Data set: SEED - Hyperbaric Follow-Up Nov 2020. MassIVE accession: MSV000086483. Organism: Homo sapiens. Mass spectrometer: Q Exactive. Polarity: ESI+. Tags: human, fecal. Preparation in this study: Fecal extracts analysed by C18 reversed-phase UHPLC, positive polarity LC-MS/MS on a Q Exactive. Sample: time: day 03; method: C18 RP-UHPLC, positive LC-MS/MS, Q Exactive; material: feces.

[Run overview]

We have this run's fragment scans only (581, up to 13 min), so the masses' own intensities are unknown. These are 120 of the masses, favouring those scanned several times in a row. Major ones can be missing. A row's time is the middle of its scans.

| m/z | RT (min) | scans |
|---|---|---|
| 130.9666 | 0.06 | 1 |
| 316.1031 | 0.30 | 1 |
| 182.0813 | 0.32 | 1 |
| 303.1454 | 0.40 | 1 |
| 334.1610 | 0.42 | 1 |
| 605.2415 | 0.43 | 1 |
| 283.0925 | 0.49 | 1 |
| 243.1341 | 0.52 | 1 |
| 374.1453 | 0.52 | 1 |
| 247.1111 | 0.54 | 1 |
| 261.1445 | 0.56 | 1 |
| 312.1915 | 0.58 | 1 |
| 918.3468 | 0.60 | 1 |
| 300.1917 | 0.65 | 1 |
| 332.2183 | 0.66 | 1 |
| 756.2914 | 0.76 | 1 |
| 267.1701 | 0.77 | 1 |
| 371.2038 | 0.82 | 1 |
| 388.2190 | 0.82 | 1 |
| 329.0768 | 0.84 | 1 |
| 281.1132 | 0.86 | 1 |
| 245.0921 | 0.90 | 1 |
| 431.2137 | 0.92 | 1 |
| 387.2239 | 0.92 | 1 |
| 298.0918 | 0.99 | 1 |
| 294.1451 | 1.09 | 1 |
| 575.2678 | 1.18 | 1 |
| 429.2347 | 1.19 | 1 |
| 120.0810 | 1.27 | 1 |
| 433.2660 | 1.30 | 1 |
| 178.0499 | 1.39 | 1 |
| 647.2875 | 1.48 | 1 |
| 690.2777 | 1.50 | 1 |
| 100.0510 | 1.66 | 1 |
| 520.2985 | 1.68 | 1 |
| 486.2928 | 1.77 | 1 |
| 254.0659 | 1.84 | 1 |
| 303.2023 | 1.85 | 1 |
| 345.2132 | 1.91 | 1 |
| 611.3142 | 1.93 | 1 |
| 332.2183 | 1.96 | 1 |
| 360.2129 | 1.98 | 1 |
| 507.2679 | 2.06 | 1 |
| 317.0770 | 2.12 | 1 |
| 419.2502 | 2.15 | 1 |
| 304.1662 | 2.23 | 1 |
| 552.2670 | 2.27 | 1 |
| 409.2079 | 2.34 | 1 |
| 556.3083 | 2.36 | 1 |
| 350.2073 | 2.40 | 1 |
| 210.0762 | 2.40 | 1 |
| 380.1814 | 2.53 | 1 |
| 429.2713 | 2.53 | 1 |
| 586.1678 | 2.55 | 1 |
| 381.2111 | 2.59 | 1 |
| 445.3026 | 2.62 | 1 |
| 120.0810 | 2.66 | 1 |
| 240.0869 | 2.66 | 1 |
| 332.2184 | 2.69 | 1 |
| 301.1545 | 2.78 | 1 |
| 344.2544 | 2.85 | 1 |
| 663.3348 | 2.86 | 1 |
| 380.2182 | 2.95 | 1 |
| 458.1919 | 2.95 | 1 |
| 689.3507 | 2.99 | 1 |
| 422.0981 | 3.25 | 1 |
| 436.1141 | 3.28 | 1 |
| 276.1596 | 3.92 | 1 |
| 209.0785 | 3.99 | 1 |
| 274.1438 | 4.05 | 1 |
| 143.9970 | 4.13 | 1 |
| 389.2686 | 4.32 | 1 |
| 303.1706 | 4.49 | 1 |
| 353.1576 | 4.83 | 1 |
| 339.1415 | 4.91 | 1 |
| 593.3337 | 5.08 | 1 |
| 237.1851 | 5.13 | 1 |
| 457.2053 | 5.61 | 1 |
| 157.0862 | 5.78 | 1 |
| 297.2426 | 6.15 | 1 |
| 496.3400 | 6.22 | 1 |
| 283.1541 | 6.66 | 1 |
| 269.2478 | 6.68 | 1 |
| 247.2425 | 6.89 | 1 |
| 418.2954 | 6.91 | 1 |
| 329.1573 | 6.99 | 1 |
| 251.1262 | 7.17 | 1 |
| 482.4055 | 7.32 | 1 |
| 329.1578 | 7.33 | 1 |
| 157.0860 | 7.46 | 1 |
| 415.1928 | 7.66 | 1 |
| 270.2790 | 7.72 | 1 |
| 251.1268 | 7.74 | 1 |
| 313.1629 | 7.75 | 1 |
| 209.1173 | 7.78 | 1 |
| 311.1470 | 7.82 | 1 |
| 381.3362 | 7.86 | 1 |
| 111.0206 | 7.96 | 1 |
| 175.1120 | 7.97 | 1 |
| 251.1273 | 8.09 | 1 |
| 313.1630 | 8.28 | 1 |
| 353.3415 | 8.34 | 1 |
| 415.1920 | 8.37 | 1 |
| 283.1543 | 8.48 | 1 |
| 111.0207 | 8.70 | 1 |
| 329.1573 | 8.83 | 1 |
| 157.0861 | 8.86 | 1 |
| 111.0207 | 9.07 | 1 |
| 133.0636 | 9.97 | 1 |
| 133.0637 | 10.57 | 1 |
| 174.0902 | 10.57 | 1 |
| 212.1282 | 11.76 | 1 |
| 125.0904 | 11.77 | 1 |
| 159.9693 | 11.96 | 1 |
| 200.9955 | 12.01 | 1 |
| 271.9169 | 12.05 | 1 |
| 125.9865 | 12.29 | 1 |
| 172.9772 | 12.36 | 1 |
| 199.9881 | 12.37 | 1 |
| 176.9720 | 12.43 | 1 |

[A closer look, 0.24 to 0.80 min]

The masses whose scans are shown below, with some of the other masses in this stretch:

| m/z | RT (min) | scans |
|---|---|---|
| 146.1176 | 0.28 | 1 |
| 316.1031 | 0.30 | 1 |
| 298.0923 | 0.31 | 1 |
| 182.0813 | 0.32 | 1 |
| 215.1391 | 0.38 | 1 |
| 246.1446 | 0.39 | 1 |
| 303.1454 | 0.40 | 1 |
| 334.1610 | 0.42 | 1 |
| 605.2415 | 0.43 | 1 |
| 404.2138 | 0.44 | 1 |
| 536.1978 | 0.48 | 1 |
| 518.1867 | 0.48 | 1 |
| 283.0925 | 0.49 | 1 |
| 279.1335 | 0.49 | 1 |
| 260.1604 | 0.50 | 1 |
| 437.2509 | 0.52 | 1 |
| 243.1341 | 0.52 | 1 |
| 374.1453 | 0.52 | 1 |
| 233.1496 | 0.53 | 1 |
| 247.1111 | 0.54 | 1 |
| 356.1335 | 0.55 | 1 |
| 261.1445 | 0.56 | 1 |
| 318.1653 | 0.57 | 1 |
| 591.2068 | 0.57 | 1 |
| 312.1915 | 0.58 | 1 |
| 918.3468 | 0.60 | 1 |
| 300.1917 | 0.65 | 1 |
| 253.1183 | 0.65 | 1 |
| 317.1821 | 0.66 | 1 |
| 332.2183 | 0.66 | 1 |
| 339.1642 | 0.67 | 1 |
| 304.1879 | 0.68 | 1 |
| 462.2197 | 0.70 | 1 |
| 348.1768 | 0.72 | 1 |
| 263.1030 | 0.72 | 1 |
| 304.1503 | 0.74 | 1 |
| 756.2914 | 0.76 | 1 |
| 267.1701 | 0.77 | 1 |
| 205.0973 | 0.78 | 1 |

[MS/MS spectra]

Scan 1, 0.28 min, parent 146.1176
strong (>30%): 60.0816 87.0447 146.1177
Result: Composition C7H16NO2+; not identified further. Confidence 1.00.

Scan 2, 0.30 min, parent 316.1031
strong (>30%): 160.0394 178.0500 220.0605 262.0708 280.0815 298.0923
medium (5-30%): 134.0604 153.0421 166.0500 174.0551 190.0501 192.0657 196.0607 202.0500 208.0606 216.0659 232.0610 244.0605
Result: Likely formula C13H17NO8 ([M+H]+, ion C13H18NO8+). Confidence 0.96.

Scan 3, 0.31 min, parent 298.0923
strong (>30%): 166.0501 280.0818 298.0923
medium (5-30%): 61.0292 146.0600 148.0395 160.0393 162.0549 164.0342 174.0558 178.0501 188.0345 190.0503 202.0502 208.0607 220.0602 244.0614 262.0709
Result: Comes out with scan 2, and the two masses fit one molecule, C13H17NO8, as [M+H]+ there and [M+H-H2O]+ here. So this ion is probably C13H16NO7+.

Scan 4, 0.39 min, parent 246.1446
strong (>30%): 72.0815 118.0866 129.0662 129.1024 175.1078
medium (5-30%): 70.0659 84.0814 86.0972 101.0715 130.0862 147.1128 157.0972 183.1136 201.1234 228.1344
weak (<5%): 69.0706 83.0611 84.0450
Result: [M+H]+ of C10H19N3O4; a weak lead is Ala-Gly-Val, CC(N)C(=O)NCC(=O)NC(C(=O)O)C(C)C or something close to it. Confidence 0.53.

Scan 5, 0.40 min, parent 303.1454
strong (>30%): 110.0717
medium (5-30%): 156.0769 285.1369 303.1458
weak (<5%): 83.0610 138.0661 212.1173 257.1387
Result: Likely formula C15H18N4O3 ([M+H]+, ion C15H19N4O3+). Confidence 1.00.
Possible structures for C15H18N4O3 [M+H]+ (probability): 19% Histidinyl-Phenylalanine, NC(Cc1cnc[nH]1)C(=O)NC(Cc1ccccc1)C(=O)O; 4% Phe-his, NC(Cc1ccccc1)C(=O)NC(Cc1cnc[nH]1)C(=O)O; 77% something else

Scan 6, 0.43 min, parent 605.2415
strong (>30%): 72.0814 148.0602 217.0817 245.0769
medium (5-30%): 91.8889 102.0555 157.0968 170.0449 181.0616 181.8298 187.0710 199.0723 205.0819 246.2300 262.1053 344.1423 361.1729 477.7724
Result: Fragments with one fitting formula: 170.0449 C7H8NO4+, 102.0555 C4H8NO2+. No formula scored well. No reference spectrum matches.

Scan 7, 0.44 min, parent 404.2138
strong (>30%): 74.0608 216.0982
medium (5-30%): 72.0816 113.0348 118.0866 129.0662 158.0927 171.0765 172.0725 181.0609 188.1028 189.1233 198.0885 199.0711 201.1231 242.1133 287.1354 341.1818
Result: Likely formula C16H29N5O7 ([M+H]+, ion C16H30N5O7+). Confidence 0.98.
Possible structures for C16H29N5O7 [M+H]+ (probability): 20% CC(NC(=O)C(CC(N)=O)NC(=O)C(N)C(C)O)C(=O)NC(C(=O)O)C(C)C (in silico); 80% something else

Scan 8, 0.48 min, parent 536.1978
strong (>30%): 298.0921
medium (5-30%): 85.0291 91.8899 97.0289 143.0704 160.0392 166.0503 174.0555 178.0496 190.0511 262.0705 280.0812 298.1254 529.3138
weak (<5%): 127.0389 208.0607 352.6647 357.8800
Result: Ion formula probably C22H34NO14+. Another ion of the same compound would help confirm this. Confidence 0.89.

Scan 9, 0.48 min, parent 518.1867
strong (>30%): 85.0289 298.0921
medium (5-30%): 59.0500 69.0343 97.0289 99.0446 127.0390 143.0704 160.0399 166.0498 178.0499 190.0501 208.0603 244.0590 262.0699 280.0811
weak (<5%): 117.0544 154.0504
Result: Composition C22H32NO13+; not identified further. Confidence 0.92.

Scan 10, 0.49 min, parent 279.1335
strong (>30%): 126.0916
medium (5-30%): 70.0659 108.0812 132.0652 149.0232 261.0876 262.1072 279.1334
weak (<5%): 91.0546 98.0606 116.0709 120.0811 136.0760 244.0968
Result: Precursor loses NH3 to 262.1072. [M+H]+ of C14H18N2O4; a weak lead is tyrosyl-proline, NC(Cc1ccc(O)cc1)C(=O)N1CCCC1C(=O)O or something close to it. A better scan would help confirm this. Confidence 0.52.

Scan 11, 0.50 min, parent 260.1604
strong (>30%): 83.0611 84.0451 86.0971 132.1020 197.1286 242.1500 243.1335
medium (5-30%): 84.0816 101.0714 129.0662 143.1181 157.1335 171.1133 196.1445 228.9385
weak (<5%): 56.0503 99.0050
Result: Likely formula C11H21N3O4 ([M+H]+, ion C11H22N3O4+). Confidence 0.99.
Possible structures for C11H21N3O4 [M+H]+ (probability): 10% Gln-Ile, CCC(C)C(NC(=O)C(N)CCC(N)=O)C(=O)O; 6% Gln-Leu, CC(C)CC(NC(=O)C(N)CCC(N)=O)C(=O)O; 84% something else

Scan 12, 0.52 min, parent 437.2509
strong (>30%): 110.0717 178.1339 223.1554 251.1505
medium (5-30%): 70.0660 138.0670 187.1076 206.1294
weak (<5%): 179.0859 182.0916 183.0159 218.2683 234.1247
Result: Likely formula C20H32N6O5 ([M+H]+, ion C20H33N6O5+). Confidence 0.97.
Possible structures for C20H32N6O5 [M+H]+ (probability): 9% CCC(C)C(NC(=O)C(N)Cc1cnc[nH]1)C(=O)N1CCCC1C(=O)NC(C)C(=O)O (in silico); 4% CC(C)CC(NC(=O)C(N)Cc1cnc[nH]1)C(=O)N1CCCC1C(=O)NC(C)C(=O)O (in silico); 87% something else

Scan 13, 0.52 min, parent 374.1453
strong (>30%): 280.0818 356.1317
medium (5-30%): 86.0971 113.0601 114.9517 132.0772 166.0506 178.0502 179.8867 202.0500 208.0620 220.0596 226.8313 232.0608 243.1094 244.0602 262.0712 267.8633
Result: Composition C16H24NO9+; not identified further. Confidence 0.96. Likely class: Benzene and substituted derivatives.

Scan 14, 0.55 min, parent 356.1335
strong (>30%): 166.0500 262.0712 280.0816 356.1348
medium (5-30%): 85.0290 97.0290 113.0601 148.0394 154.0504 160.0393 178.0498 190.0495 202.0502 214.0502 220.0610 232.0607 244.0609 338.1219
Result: Fragments with one fitting formula: 154.0504 C7H8NO3+, 113.0601 C6H9O2+, 97.0290 C5H5O2+, 85.0290 C4H5O2+. Tentative formulas, best first: C16H22NO8+, score 0.81. The first would be C16H21NO8 as [M+H]+. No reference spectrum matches.

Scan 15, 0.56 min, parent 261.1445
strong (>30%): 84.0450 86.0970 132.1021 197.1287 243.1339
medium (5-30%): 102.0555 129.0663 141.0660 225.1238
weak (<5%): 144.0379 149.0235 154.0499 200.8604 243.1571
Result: Likely formula C11H20N2O5 ([M+H]+, ion C11H21N2O5+). Confidence 0.98.
Possible structures for C11H20N2O5 [M+H]+ (probability): 50% Glu-Leu, CC(C)CC(NC(=O)C(N)CCC(=O)O)C(=O)O; 4% glutamylisoleucine, CCC(C)C(NC(=O)C(N)CCC(=O)O)C(=O)O; 46% something else

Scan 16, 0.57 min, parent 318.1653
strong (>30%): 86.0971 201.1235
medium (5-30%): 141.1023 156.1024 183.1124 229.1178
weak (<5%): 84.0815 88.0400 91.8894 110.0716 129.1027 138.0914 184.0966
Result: Likely formula C13H23N3O6 ([M+H]+, ion C13H24N3O6+). Confidence 1.00.
Possible structures for C13H23N3O6 [M+H]+ (probability): 12% Asp-Ile-Ala, CCC(C)C(NC(=O)C(N)CC(=O)O)C(=O)NC(C)C(=O)O; 11% Asp-Leu-Ala, CC(C)CC(NC(=O)C(N)CC(=O)O)C(=O)NC(C)C(=O)O; 77% something else

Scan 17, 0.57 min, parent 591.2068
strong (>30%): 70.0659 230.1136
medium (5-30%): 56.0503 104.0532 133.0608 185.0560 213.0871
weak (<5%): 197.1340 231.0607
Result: Composition C22H35N6O11S+; not identified further. Confidence 0.99. Likely class: Polypeptides.

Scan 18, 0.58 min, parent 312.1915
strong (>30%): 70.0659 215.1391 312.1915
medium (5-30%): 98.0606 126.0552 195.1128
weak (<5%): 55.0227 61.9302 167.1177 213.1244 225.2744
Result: Likely formula C15H25N3O4 ([M+H]+, ion C15H26N3O4+). Confidence 0.98. Likely class: Polypeptides.
Possible structures for C15H25N3O4 [M+H]+ (probability): 39% Pro-Pro-Val, CC(C)C(NC(=O)C1CCCN1C(=O)C1CCCN1)C(=O)O; 11% Val-pro-pro, CC(C)C(N)C(=O)N1CCCC1C(=O)N1CCCC1C(=O)O; 7% Pro-Val-Pro, CC(C)C(NC(=O)C1CCCN1)C(=O)N1CCCC1C(=O)O; 43% something else

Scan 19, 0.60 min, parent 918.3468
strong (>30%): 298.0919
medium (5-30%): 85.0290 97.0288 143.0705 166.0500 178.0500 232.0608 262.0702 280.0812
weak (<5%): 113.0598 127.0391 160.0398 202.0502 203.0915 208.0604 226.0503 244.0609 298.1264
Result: Fragments with one fitting formula: 143.0705 C7H11O3+, 97.0288 C5H5O2+, 85.0290 C4H5O2+. No formula scored well. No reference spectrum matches.

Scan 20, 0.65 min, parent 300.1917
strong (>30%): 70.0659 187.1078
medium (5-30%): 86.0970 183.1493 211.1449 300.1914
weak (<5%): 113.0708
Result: Likely formula C14H25N3O4 ([M+H]+, ion C14H26N3O4+). Confidence 0.99.
Possible structures for C14H25N3O4 [M+H]+ (probability): 16% Ile-Pro-Ala, CCC(C)C(N)C(=O)N1CCCC1C(=O)NC(C)C(=O)O; 11% Leu-Pro-Ala, CC(C)CC(N)C(=O)N1CCCC1C(=O)NC(C)C(=O)O; 73% something else

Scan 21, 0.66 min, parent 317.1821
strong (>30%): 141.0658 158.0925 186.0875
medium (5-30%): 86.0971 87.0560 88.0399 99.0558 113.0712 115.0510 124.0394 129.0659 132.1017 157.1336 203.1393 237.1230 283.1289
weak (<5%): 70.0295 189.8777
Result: Likely formula C13H24N4O5 ([M+H]+, ion C13H25N4O5+). Confidence 0.99. Likely class: Polypeptides.
Possible structures for C13H24N4O5 [M+H]+ (probability): 19% Asn-Ala-Leu, CC(C)CC(NC(=O)C(C)NC(=O)C(N)CC(N)=O)C(=O)O; 11% Asn-Ala-Ile, CCC(C)C(NC(=O)C(C)NC(=O)C(N)CC(N)=O)C(=O)O; 70% something else

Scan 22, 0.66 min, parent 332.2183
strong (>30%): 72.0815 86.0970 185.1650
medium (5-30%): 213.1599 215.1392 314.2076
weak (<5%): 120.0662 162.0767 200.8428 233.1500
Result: Likely formula C15H29N3O5 ([M+H]+, ion C15H30N3O5+). Confidence 0.98.
Possible structures for C15H29N3O5 [M+H]+ (probability): 9% Leu-Val-Thr, CC(C)CC(N)C(=O)NC(C(=O)NC(C(=O)O)C(C)O)C(C)C; 3% Ile-Val-Thr, CCC(C)C(N)C(=O)NC(C(=O)NC(C(=O)O)C(C)O)C(C)C; 88% something else

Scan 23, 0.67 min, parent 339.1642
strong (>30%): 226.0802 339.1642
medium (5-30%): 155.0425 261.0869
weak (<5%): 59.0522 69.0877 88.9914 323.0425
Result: Appears at about the same time as scan 21, and the two masses fit one molecule, C13H24N4O5, as [M+H]+ there and [M+Na]+ here. That would make the ion C13H24N4NaO5+.

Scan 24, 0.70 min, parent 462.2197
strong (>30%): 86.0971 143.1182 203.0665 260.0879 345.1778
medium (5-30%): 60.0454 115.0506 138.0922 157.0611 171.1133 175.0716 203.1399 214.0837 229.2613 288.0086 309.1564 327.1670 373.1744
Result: Likely formula C18H31N5O9 ([M+H]+, ion C18H32N5O9+). Confidence 0.99.

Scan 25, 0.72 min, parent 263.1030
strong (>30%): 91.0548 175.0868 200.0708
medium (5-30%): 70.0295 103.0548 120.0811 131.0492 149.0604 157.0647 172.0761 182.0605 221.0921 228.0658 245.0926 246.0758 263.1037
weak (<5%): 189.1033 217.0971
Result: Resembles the [M+H-H2O]+ spectrum of Aspartame (COC(=O)C(Cc1ccccc1)NC(=O)C(N)CC(=O)O, m/z 277.1183); the precursor differs by -CH2. That gives C13H15N2O4+. Treat the relationship as a lead only.

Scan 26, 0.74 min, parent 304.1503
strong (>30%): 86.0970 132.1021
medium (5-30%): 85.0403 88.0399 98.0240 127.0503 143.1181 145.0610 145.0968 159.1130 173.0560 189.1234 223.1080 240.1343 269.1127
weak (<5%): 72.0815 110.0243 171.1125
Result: Likely formula C12H21N3O6 ([M+H]+, ion C12H22N3O6+). Confidence 0.98. Likely class: Polypeptides.
Possible structures for C12H21N3O6 [M+H]+ (probability): 16% Asp-Gly-Leu, CC(C)CC(NC(=O)CNC(=O)C(N)CC(=O)O)C(=O)O; 9% Asp-Gly-Ile, CCC(C)C(NC(=O)CNC(=O)C(N)CC(=O)O)C(=O)O; 75% something else

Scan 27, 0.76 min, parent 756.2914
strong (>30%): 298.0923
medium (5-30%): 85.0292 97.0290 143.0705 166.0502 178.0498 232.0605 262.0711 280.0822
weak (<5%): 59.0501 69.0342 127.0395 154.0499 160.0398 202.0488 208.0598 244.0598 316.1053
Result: Ion formula probably C31H50NO20+. Confidence 0.50.

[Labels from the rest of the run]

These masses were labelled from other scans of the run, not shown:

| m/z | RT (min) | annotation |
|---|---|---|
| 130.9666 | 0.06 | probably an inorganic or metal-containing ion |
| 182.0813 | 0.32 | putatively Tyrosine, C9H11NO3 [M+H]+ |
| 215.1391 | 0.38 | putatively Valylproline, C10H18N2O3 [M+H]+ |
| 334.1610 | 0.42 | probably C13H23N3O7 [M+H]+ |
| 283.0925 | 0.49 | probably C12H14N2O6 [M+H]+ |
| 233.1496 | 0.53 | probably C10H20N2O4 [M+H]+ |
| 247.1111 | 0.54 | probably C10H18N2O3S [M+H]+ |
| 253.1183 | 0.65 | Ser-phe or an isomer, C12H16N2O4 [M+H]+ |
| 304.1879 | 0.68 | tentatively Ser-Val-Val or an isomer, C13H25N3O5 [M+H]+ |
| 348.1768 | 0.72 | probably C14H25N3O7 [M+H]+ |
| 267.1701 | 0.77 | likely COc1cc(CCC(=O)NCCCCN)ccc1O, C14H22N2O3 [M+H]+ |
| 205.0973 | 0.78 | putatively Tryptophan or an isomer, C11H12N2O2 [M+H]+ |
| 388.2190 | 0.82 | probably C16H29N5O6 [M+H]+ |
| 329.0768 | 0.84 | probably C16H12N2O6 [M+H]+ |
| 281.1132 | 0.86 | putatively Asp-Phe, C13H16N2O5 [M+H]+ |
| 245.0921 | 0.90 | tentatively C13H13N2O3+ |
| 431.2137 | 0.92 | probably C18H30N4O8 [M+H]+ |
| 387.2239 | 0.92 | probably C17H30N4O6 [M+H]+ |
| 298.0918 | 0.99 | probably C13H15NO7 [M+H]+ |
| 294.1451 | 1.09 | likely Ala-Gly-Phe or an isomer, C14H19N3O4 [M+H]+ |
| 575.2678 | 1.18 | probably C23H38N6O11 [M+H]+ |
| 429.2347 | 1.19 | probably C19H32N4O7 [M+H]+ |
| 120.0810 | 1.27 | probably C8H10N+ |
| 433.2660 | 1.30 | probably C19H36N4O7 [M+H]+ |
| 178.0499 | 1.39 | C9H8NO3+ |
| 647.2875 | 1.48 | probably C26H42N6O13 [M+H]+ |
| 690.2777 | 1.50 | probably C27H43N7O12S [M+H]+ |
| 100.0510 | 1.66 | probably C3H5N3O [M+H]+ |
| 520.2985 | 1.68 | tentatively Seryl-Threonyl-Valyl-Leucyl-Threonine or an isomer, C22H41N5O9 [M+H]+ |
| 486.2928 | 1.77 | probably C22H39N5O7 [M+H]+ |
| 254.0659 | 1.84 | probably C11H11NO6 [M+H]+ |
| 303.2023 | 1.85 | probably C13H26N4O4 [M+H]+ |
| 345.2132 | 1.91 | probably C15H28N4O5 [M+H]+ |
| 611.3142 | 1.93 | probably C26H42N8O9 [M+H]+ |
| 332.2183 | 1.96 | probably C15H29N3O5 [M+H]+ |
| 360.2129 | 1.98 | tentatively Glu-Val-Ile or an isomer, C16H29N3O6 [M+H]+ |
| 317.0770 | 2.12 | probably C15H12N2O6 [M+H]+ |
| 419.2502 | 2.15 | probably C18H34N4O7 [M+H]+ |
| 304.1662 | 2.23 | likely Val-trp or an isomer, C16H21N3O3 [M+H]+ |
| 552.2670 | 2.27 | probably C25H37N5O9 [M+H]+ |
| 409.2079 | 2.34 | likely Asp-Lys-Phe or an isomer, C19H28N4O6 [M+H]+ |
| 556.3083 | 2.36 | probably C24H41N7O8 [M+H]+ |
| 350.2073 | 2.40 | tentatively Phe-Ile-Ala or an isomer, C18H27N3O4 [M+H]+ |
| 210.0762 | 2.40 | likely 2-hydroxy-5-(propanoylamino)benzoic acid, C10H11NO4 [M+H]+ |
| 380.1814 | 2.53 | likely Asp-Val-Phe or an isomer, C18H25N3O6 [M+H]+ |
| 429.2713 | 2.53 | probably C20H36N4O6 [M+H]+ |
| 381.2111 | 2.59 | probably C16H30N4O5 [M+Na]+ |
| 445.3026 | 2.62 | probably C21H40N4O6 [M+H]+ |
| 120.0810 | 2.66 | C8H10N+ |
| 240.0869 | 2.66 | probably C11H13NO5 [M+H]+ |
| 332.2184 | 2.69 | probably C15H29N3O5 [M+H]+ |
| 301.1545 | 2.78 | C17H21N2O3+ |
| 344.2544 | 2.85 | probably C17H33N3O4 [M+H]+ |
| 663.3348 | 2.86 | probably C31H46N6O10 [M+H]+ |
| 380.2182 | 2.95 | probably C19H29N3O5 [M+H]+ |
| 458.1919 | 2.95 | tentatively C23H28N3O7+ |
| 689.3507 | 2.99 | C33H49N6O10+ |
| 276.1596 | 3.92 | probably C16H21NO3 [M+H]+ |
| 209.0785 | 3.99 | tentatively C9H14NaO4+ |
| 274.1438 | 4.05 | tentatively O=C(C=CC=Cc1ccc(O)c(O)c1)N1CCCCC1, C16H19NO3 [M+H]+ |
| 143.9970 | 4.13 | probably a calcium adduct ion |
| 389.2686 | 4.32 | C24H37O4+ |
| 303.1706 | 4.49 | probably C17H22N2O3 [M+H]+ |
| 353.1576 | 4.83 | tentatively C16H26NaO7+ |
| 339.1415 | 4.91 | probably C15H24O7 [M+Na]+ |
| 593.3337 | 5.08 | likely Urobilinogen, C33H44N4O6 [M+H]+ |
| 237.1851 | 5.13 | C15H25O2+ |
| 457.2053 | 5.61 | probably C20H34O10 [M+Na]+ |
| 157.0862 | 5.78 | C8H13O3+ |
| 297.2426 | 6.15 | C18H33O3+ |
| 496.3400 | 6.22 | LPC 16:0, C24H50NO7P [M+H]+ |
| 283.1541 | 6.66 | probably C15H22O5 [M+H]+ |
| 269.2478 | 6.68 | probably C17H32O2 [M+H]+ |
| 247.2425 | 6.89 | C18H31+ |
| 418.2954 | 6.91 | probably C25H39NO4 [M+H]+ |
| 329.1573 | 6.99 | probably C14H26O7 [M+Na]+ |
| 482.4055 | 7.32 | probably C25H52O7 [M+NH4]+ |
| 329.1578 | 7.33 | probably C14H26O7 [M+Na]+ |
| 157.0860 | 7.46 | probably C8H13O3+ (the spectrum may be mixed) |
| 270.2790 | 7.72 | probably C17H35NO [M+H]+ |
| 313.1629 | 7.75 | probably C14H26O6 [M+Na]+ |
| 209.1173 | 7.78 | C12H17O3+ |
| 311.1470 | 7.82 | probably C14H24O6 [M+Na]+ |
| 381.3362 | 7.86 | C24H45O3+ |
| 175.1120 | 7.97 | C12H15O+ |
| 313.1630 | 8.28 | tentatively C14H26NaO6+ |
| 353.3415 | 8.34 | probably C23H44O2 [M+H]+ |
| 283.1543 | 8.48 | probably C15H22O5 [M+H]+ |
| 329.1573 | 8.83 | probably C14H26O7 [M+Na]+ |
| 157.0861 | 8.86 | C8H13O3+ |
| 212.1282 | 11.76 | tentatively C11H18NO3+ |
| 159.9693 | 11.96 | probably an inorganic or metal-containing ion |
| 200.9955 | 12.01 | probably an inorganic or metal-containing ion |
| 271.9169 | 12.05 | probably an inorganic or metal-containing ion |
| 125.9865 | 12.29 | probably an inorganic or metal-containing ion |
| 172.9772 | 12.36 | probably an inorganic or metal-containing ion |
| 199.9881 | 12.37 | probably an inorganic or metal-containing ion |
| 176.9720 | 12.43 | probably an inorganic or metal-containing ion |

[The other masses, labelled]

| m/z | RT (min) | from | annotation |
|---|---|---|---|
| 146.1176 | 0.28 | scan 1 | C7H16NO2+ |
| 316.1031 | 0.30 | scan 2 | probably C13H17NO8 [M+H]+ |
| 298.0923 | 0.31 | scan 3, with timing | probably [M+H-H2O]+ of the molecule that gives 316.1031 (C13H17NO8) |
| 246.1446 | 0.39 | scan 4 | tentatively Ala-Gly-Val or an isomer, C10H19N3O4 [M+H]+ |
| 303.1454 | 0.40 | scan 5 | probably C15H18N4O3 [M+H]+ |
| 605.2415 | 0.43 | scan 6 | unassigned |
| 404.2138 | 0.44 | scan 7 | probably C16H29N5O7 [M+H]+ |
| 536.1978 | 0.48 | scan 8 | tentatively C22H34NO14+ |
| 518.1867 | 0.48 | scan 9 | C22H32NO13+ |
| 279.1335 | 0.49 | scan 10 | tentatively tyrosyl-proline or an isomer, C14H18N2O4 [M+H]+ |
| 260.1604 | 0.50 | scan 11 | probably C11H21N3O4 [M+H]+ |
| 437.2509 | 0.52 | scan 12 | probably C20H32N6O5 [M+H]+ |
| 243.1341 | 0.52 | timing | probably [M+H-NH3]+ of the molecule that gives 260.1604 (C11H21N3O4) |
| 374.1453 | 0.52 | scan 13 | C16H24NO9+ |
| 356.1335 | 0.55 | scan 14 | unassigned |
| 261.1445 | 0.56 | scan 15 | probably C11H20N2O5 [M+H]+ |
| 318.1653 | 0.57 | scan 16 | probably C13H23N3O6 [M+H]+ |
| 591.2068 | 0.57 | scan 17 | C22H35N6O11S+ |
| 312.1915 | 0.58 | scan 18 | probably C15H25N3O4 [M+H]+ |
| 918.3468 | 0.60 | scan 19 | unassigned |
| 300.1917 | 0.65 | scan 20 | probably C14H25N3O4 [M+H]+ |
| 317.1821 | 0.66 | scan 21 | probably C13H24N4O5 [M+H]+ |
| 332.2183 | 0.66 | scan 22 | probably C15H29N3O5 [M+H]+ |
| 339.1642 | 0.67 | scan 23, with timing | probably [M+Na]+ of the molecule that gives 317.1821 (C13H24N4O5) |
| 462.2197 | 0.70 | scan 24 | probably C18H31N5O9 [M+H]+ |
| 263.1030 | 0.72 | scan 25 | C13H15N2O4+ |
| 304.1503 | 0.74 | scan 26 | probably C12H21N3O6 [M+H]+ |
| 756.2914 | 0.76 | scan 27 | tentatively C31H50NO20+ |
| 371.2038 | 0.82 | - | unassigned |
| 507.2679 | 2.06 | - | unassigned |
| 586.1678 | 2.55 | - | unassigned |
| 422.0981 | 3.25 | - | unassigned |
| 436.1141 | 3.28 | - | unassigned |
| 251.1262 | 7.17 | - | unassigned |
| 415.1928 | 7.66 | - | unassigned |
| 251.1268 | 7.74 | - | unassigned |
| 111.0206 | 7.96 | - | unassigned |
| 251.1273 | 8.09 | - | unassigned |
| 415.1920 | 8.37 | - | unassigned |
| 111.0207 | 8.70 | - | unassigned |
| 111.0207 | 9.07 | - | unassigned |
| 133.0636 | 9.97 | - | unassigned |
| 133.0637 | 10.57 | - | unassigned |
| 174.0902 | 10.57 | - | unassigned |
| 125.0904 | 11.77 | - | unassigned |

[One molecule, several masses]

- At 0.30 min, 2 masses probably come from one molecule, C13H17NO8: 316.1031 [M+H]+ and 298.0923 [M+H-H2O]+.
- At 0.50 min, 2 masses probably come from one molecule, C11H21N3O4: 260.1604 [M+H]+ and 243.1341 [M+H-NH3]+.
- At 0.66 min, 2 masses probably come from one molecule, C13H24N4O5: 317.1821 [M+H]+ and 339.1642 [M+Na]+.